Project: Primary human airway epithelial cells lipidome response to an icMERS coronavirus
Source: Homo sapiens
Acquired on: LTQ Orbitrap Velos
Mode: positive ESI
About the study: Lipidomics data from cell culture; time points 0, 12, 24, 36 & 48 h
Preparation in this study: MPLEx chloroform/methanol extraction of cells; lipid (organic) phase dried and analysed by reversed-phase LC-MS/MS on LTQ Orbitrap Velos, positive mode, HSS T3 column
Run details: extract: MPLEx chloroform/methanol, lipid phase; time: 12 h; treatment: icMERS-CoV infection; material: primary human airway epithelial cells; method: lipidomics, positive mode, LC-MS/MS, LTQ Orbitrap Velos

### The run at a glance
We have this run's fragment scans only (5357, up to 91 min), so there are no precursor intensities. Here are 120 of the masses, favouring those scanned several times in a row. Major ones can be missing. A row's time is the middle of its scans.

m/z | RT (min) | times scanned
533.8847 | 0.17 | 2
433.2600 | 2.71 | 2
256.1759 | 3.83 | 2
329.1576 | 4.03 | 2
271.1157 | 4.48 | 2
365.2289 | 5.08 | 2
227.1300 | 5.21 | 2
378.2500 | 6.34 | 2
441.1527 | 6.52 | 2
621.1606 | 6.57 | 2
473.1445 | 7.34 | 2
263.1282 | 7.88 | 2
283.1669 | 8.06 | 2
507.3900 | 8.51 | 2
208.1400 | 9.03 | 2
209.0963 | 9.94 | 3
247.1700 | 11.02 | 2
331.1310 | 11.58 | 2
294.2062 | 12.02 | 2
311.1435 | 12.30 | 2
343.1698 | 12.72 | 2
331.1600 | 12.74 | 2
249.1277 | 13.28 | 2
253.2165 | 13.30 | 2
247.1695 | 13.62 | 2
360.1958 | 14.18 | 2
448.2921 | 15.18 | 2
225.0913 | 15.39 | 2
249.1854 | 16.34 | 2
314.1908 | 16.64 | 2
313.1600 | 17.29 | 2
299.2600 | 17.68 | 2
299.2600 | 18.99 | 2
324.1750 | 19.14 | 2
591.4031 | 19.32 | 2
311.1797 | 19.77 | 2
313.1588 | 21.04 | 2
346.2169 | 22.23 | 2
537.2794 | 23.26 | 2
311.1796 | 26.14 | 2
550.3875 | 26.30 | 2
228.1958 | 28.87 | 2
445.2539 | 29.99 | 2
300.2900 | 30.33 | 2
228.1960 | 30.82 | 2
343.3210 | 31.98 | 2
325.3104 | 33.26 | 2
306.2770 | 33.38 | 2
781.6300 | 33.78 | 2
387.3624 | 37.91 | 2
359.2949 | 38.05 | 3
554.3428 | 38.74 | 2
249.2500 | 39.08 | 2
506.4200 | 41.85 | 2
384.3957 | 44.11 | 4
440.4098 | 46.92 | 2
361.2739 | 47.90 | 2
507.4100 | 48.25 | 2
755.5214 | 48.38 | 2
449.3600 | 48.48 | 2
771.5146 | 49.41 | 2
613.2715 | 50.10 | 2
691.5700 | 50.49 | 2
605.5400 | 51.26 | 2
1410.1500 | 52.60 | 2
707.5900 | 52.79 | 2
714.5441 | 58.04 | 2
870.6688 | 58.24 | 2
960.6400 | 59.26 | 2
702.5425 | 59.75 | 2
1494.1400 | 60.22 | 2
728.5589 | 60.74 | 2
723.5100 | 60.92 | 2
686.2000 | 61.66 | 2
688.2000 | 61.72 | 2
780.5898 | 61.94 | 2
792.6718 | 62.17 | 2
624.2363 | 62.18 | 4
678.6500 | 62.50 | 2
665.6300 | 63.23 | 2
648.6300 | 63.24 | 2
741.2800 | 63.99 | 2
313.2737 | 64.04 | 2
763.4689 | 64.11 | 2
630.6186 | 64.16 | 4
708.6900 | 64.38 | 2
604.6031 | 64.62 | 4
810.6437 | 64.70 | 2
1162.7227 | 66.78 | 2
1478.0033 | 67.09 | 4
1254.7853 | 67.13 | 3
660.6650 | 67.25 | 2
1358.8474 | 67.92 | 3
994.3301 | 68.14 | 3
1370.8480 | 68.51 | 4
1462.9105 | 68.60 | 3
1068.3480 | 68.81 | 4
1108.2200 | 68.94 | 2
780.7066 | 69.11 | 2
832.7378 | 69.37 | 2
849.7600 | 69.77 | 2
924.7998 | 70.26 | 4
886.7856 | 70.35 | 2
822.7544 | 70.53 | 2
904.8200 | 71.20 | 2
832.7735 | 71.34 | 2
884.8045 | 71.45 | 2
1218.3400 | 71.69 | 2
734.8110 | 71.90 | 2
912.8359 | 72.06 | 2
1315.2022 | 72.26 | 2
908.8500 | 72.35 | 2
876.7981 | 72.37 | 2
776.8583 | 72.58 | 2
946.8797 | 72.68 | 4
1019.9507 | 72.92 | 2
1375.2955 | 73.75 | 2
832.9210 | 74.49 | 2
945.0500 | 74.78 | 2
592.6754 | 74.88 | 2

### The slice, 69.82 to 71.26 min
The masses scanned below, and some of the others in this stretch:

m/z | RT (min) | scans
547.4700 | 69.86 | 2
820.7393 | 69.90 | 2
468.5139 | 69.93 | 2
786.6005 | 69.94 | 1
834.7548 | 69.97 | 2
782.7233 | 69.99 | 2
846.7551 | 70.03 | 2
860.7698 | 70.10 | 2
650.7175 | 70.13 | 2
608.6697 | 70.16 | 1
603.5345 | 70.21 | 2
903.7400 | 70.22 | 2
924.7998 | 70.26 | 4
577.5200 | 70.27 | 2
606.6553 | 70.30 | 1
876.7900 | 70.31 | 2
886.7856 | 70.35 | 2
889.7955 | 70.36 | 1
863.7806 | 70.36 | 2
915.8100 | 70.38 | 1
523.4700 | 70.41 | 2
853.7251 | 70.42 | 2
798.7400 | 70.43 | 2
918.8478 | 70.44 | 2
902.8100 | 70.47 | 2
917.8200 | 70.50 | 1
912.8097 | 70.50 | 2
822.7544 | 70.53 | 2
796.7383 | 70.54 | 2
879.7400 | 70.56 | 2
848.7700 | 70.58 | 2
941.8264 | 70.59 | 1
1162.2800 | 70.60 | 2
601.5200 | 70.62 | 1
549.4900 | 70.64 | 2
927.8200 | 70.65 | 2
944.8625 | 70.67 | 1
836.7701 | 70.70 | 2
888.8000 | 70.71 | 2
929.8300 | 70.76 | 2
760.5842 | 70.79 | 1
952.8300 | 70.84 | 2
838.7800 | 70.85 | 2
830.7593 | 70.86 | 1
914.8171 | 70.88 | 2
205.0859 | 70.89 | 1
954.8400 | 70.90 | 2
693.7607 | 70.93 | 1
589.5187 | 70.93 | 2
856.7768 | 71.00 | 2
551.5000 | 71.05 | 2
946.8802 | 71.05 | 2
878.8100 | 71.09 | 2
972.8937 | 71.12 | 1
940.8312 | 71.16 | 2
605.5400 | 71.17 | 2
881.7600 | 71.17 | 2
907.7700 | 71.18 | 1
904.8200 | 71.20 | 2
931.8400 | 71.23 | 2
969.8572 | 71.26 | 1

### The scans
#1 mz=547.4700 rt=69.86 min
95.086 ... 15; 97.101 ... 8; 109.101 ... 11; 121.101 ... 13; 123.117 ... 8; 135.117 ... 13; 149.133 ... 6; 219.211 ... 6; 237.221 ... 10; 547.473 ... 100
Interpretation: The ion is C35H63O4+.
Fragment ions:
  95.086 = C7H11+
  97.101 = C7H13+
  109.101 = C8H13+
  121.101 = C9H13+
  123.117 = C9H15+
  135.117 = C10H15+
  149.133 = C11H17+
  219.211 = C16H27+
  237.221 = C16H29O+
  547.473 = precursor

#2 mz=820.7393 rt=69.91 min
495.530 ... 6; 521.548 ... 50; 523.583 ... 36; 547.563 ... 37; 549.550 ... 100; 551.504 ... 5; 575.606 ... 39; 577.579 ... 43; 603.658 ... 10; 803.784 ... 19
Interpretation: Ion formula probably C51H98NO6+.
Fragment ions:
  523.583 = C36H75O+
  551.504 = C35H67O4+

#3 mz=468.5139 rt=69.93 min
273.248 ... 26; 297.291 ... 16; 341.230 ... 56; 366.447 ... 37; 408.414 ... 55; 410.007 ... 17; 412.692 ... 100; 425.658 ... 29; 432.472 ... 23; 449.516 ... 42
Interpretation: The ion is C31H66NO+. This scan alone may not settle the call. Much of the strong signal is not assigned to this ion.

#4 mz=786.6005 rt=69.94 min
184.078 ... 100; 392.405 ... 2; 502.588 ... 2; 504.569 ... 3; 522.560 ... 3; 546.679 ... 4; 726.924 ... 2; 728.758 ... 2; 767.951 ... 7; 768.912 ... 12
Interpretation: The ion is C44H85NO8P+. Much of the strong signal is not assigned to this ion.

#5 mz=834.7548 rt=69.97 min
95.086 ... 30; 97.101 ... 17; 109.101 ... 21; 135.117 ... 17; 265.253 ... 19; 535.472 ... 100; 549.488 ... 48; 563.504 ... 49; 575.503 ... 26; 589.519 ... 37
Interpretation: [M+NH4]+ of TG 49:2, C52H96O6 (rule-based lipid annotation). Only the total of carbons and double bonds is known.
Fragment ions:
  95.086 = C7H11+
  97.101 = C7H13+
  109.101 = C8H13+
  135.117 = C10H15+
  265.253 = C18H33O+
  535.472 = C34H63O4+
  549.488 = C35H65O4+
  563.504 = C36H67O4+
  575.503 = C37H67O4+
  589.519 = C38H69O4+

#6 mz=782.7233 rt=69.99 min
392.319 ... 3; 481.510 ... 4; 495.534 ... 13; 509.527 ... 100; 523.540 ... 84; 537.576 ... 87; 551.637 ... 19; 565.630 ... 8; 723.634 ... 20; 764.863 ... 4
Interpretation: Ion formula probably C48H96NO6+.

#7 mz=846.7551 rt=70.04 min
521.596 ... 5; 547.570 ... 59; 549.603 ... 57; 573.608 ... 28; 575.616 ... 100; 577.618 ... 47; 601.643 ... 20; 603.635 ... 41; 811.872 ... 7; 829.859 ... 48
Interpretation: Ion formula probably C53H100NO6+.
Fragment ions:
  575.616 = C40H79O+

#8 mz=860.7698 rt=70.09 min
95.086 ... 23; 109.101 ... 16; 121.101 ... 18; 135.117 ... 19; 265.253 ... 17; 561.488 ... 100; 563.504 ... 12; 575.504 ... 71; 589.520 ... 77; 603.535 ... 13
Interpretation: Lipid: TG 51:3 (C54H98O6, [M+NH4]+). Only the total of carbons and double bonds is known.
Fragment ions:
  95.086 = C7H11+
  109.101 = C8H13+
  121.101 = C9H13+
  135.117 = C10H15+
  265.253 = C18H33O+
  561.488 = C36H65O4+
  563.504 = C36H67O4+
  575.504 = C37H67O4+
  589.520 = C38H69O4+
  603.535 = C39H71O4+

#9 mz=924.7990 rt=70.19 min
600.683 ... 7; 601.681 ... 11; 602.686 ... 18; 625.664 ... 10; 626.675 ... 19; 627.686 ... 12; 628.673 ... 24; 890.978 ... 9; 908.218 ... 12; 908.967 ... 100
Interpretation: Ion formula probably C59H106NO6+. Much of the strong signal is not assigned to this ion.

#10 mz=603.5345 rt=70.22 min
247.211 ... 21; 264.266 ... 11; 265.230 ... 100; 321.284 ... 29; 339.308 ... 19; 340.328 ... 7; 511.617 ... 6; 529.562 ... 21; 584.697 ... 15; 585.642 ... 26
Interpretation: Ion formula probably C39H71O4+.

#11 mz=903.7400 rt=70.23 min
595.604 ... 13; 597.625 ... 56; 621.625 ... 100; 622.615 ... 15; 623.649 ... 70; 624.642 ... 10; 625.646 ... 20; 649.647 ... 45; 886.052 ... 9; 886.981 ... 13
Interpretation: The ion is C57H100NaO6+. This scan alone may not settle the call.

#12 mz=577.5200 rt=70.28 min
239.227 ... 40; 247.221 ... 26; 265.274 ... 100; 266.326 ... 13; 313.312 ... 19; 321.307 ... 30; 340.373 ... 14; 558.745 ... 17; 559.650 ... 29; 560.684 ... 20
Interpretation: The ion is C37H69O4+. This scan alone may not settle the call.

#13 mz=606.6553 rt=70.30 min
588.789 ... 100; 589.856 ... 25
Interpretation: Likely inorganic or metal-containing ion. This scan alone may not settle the call.

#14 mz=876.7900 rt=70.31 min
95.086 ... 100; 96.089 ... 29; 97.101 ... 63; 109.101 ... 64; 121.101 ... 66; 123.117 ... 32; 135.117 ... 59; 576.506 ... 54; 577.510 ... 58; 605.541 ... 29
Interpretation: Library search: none. Formula: undetermined. Fragments with one fitting formula: 135.117 C10H15+, 123.117 C9H15+, 121.101 C9H13+, 109.101 C8H13+, 97.101 C7H13+, 95.086 C7H11+.

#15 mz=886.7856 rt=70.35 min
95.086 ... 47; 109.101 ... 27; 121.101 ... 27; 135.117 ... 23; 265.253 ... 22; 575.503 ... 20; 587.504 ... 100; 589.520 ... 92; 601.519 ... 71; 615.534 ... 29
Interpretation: Level 3: TG 53:4 | C56H100O6 | [M+NH4]+.
Fragment ions:
  95.086 = C7H11+
  109.101 = C8H13+
  121.101 = C9H13+
  135.117 = C10H15+
  265.253 = C18H33O+
  575.503 = C37H67O4+
  587.504 = C38H67O4+
  589.520 = C38H69O4+
  601.519 = C39H69O4+
  615.534 = C40H71O4+

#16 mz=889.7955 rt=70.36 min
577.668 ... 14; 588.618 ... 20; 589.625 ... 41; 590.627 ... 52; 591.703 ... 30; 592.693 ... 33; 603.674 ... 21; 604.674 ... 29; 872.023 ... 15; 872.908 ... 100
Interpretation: Ion formula probably C55H105N2O6+. Another ion of the same compound would help confirm this.

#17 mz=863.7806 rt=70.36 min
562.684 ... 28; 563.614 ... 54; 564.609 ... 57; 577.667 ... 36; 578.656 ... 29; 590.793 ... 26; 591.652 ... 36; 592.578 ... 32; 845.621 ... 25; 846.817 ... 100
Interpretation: Ion formula probably C53H103N2O6+. Another ion of the same compound would help confirm this.

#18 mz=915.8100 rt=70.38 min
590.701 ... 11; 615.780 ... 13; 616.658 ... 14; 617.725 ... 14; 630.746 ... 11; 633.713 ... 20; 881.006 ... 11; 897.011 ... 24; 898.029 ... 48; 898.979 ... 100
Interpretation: Ion formula probably C57H107N2O6+. Another ion of the same compound would help confirm this.

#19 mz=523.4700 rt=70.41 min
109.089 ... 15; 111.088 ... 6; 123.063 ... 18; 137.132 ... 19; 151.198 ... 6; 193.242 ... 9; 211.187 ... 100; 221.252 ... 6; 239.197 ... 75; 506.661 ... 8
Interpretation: The ion is C33H63O4+. This scan alone may not settle the call.

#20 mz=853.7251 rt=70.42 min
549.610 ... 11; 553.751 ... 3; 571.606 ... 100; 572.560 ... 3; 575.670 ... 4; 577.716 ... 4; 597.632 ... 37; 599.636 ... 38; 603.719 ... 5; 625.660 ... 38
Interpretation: The ion is C53H98NaO6+. This scan alone may not settle the call.

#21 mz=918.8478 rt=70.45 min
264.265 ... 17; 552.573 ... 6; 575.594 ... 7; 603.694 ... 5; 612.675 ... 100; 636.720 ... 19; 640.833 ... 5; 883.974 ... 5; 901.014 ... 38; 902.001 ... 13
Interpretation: Ion formula probably C58H112NO6+.

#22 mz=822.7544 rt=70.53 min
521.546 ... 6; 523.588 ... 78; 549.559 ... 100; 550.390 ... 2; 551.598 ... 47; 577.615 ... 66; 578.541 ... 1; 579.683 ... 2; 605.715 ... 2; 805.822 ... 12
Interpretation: Ion formula probably C51H100NO6+.
Fragment ions:
  549.559 = C37H73O2+

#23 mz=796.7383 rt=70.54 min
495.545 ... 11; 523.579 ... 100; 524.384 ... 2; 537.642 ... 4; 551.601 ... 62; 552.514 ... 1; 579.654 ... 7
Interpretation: The ion is C49H98NO6+. Class: Glycerolipids. This scan alone may not settle the call.
Fragment ions:
  523.579 = C36H75O+

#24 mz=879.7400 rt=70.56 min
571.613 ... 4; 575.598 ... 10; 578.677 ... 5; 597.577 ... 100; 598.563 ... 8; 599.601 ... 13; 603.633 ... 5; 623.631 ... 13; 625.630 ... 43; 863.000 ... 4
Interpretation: The ion is C55H100NaO6+. This scan alone may not settle the call.

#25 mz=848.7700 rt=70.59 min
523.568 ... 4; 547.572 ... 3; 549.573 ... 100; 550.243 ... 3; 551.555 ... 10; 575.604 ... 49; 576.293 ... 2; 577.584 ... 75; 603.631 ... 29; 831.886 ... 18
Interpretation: The ion is C53H102NO6+. This scan alone may not settle the call.

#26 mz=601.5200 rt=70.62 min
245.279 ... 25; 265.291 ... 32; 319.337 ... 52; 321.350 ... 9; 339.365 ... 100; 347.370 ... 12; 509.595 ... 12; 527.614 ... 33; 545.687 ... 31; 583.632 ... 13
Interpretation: Ion formula probably C39H69O4+. This scan alone may not settle the call.

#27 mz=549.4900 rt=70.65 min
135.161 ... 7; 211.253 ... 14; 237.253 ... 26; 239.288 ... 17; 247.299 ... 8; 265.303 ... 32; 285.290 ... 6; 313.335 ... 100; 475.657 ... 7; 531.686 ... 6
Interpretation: The ion is C35H65O4+. This scan alone may not settle the call.

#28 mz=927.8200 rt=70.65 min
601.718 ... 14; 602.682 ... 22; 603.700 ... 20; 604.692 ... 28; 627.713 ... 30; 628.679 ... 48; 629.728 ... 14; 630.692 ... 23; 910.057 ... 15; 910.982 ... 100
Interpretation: Ion formula probably C59H108NO6+. The selected precursor is its M+1 isotope peak.

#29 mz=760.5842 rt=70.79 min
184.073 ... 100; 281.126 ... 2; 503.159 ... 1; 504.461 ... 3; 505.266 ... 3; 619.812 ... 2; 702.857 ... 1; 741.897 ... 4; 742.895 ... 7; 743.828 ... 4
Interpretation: phosphatidylcholine; PC 34:1; C42H82NO8P; [M+H]+.
Fragment ions:
  184.073 = C5H15NO4P+

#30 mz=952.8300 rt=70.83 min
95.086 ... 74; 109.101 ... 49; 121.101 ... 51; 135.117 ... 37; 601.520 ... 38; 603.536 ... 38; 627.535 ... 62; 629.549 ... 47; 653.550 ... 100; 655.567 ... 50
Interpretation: [M+NH4]+ of TG 58:6, C61H106O6 (rule-based lipid annotation).
Fragment ions:
  95.086 = C7H11+
  109.101 = C8H13+
  121.101 = C9H13+
  135.117 = C10H15+
  601.520 = C39H69O4+
  603.536 = C39H71O4+
  627.535 = C41H71O4+
  629.549 = C41H73O4+
  653.550 = C43H73O4+
  655.567 = C43H75O4+

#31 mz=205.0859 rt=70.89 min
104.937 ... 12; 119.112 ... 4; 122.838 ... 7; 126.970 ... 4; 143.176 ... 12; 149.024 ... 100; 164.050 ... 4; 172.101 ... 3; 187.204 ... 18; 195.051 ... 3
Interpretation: The ion is C12H13O3+.
Fragment ions:
  149.024 = C8H5O3+ loss of C4H8

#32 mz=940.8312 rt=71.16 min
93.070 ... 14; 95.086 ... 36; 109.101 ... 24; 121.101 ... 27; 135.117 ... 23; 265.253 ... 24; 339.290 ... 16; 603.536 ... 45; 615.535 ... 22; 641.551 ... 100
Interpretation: [M+NH4]+ of TG 57:5, C60H106O6 (rule-based lipid annotation).
Fragment ions:
  93.070 = C7H9+
  95.086 = C7H11+
  109.101 = C8H13+
  121.101 = C9H13+
  135.117 = C10H15+
  265.253 = C18H33O+
  339.290 = C21H39O3+
  603.536 = C39H71O4+
  615.535 = C40H71O4+
  641.551 = C42H73O4+

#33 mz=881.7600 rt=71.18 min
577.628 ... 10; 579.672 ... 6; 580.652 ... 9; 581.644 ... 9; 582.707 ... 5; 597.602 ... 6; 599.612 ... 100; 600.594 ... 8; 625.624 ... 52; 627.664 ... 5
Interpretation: C55H102NaO6+; most likely C55H102O6 as [M+Na]+. No structure assigned. This scan alone may not settle the call.
Fragment ions:
  577.628 = C40H81O+
  625.624 = C42H82NaO+

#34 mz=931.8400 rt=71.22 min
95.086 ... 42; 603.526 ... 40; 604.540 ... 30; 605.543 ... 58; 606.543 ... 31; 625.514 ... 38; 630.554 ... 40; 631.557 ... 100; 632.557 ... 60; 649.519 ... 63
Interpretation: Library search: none. Formula: undetermined. Fragments with one fitting formula: 95.086 C7H11+.

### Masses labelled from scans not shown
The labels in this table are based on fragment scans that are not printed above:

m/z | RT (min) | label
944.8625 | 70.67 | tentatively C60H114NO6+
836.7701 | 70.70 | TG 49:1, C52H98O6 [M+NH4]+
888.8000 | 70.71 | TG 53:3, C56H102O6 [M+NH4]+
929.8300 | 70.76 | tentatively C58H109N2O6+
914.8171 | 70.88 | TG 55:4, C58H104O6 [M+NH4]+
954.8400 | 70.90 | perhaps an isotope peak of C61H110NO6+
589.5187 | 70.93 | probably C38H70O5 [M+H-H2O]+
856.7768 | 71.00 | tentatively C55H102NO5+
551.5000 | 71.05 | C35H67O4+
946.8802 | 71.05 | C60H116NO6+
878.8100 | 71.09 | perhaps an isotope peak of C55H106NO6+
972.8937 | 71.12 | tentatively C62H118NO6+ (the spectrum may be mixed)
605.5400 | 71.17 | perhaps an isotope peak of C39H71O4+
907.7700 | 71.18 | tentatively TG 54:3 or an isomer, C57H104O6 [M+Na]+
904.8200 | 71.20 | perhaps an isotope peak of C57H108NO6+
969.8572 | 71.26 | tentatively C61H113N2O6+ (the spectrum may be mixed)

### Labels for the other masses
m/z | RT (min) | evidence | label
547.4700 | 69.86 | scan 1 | C35H63O4+
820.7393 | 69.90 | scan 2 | tentatively C51H98NO6+
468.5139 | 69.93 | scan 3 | probably C31H66NO+ (the spectrum may be mixed)
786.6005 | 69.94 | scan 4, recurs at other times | probably C44H85NO8P+ (the spectrum may be mixed) (perhaps background, or a peak's tail)
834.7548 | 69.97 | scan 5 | TG 49:2, C52H96O6 [M+NH4]+
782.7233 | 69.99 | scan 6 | tentatively C48H96NO6+
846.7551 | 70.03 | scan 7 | tentatively C53H100NO6+
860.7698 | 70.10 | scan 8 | TG 51:3, C54H98O6 [M+NH4]+
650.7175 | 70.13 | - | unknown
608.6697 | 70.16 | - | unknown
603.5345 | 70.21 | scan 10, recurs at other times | tentatively C39H71O4+ (perhaps background, or a peak's tail)
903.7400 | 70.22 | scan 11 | probably C57H100NaO6+
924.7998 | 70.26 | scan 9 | tentatively C59H106NO6+ (the spectrum may be mixed)
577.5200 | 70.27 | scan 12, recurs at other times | probably C37H69O4+ (perhaps background, or a peak's tail)
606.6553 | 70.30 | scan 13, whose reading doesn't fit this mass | unknown
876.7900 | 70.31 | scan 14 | unknown
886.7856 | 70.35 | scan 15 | TG 53:4, C56H100O6 [M+NH4]+
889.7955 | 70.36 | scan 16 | tentatively C55H105N2O6+
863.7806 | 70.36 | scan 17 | tentatively C53H103N2O6+
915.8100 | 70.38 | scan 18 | tentatively C57H107N2O6+
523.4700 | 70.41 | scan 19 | probably C33H63O4+
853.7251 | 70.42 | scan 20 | probably C53H98NaO6+
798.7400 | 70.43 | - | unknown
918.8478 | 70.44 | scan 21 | tentatively C58H112NO6+
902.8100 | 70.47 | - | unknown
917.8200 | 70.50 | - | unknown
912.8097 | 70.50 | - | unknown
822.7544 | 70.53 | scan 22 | tentatively C51H100NO6+
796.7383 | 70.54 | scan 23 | probably C49H98NO6+
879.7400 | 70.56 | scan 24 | probably C55H100NaO6+
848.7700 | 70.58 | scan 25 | probably C53H102NO6+
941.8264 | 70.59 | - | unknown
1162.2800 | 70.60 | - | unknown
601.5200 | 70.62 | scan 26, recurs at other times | tentatively C39H69O4+ (perhaps background, or a peak's tail)
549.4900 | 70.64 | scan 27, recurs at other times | probably C35H65O4+ (perhaps background, or a peak's tail)
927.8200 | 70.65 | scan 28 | perhaps an isotope peak of C59H108NO6+
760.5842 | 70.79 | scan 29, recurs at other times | PC 34:1, C42H82NO8P [M+H]+ (perhaps background, or a peak's tail)
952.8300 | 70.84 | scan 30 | TG 58:6, C61H106O6 [M+NH4]+
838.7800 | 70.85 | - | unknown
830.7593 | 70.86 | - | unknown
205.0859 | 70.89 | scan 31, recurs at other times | C12H13O3+ (perhaps background, or a peak's tail)
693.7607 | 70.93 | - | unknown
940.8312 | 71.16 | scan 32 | TG 57:5, C60H106O6 [M+NH4]+
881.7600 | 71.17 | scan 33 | probably C55H102O6 [M+Na]+
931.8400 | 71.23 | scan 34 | unknown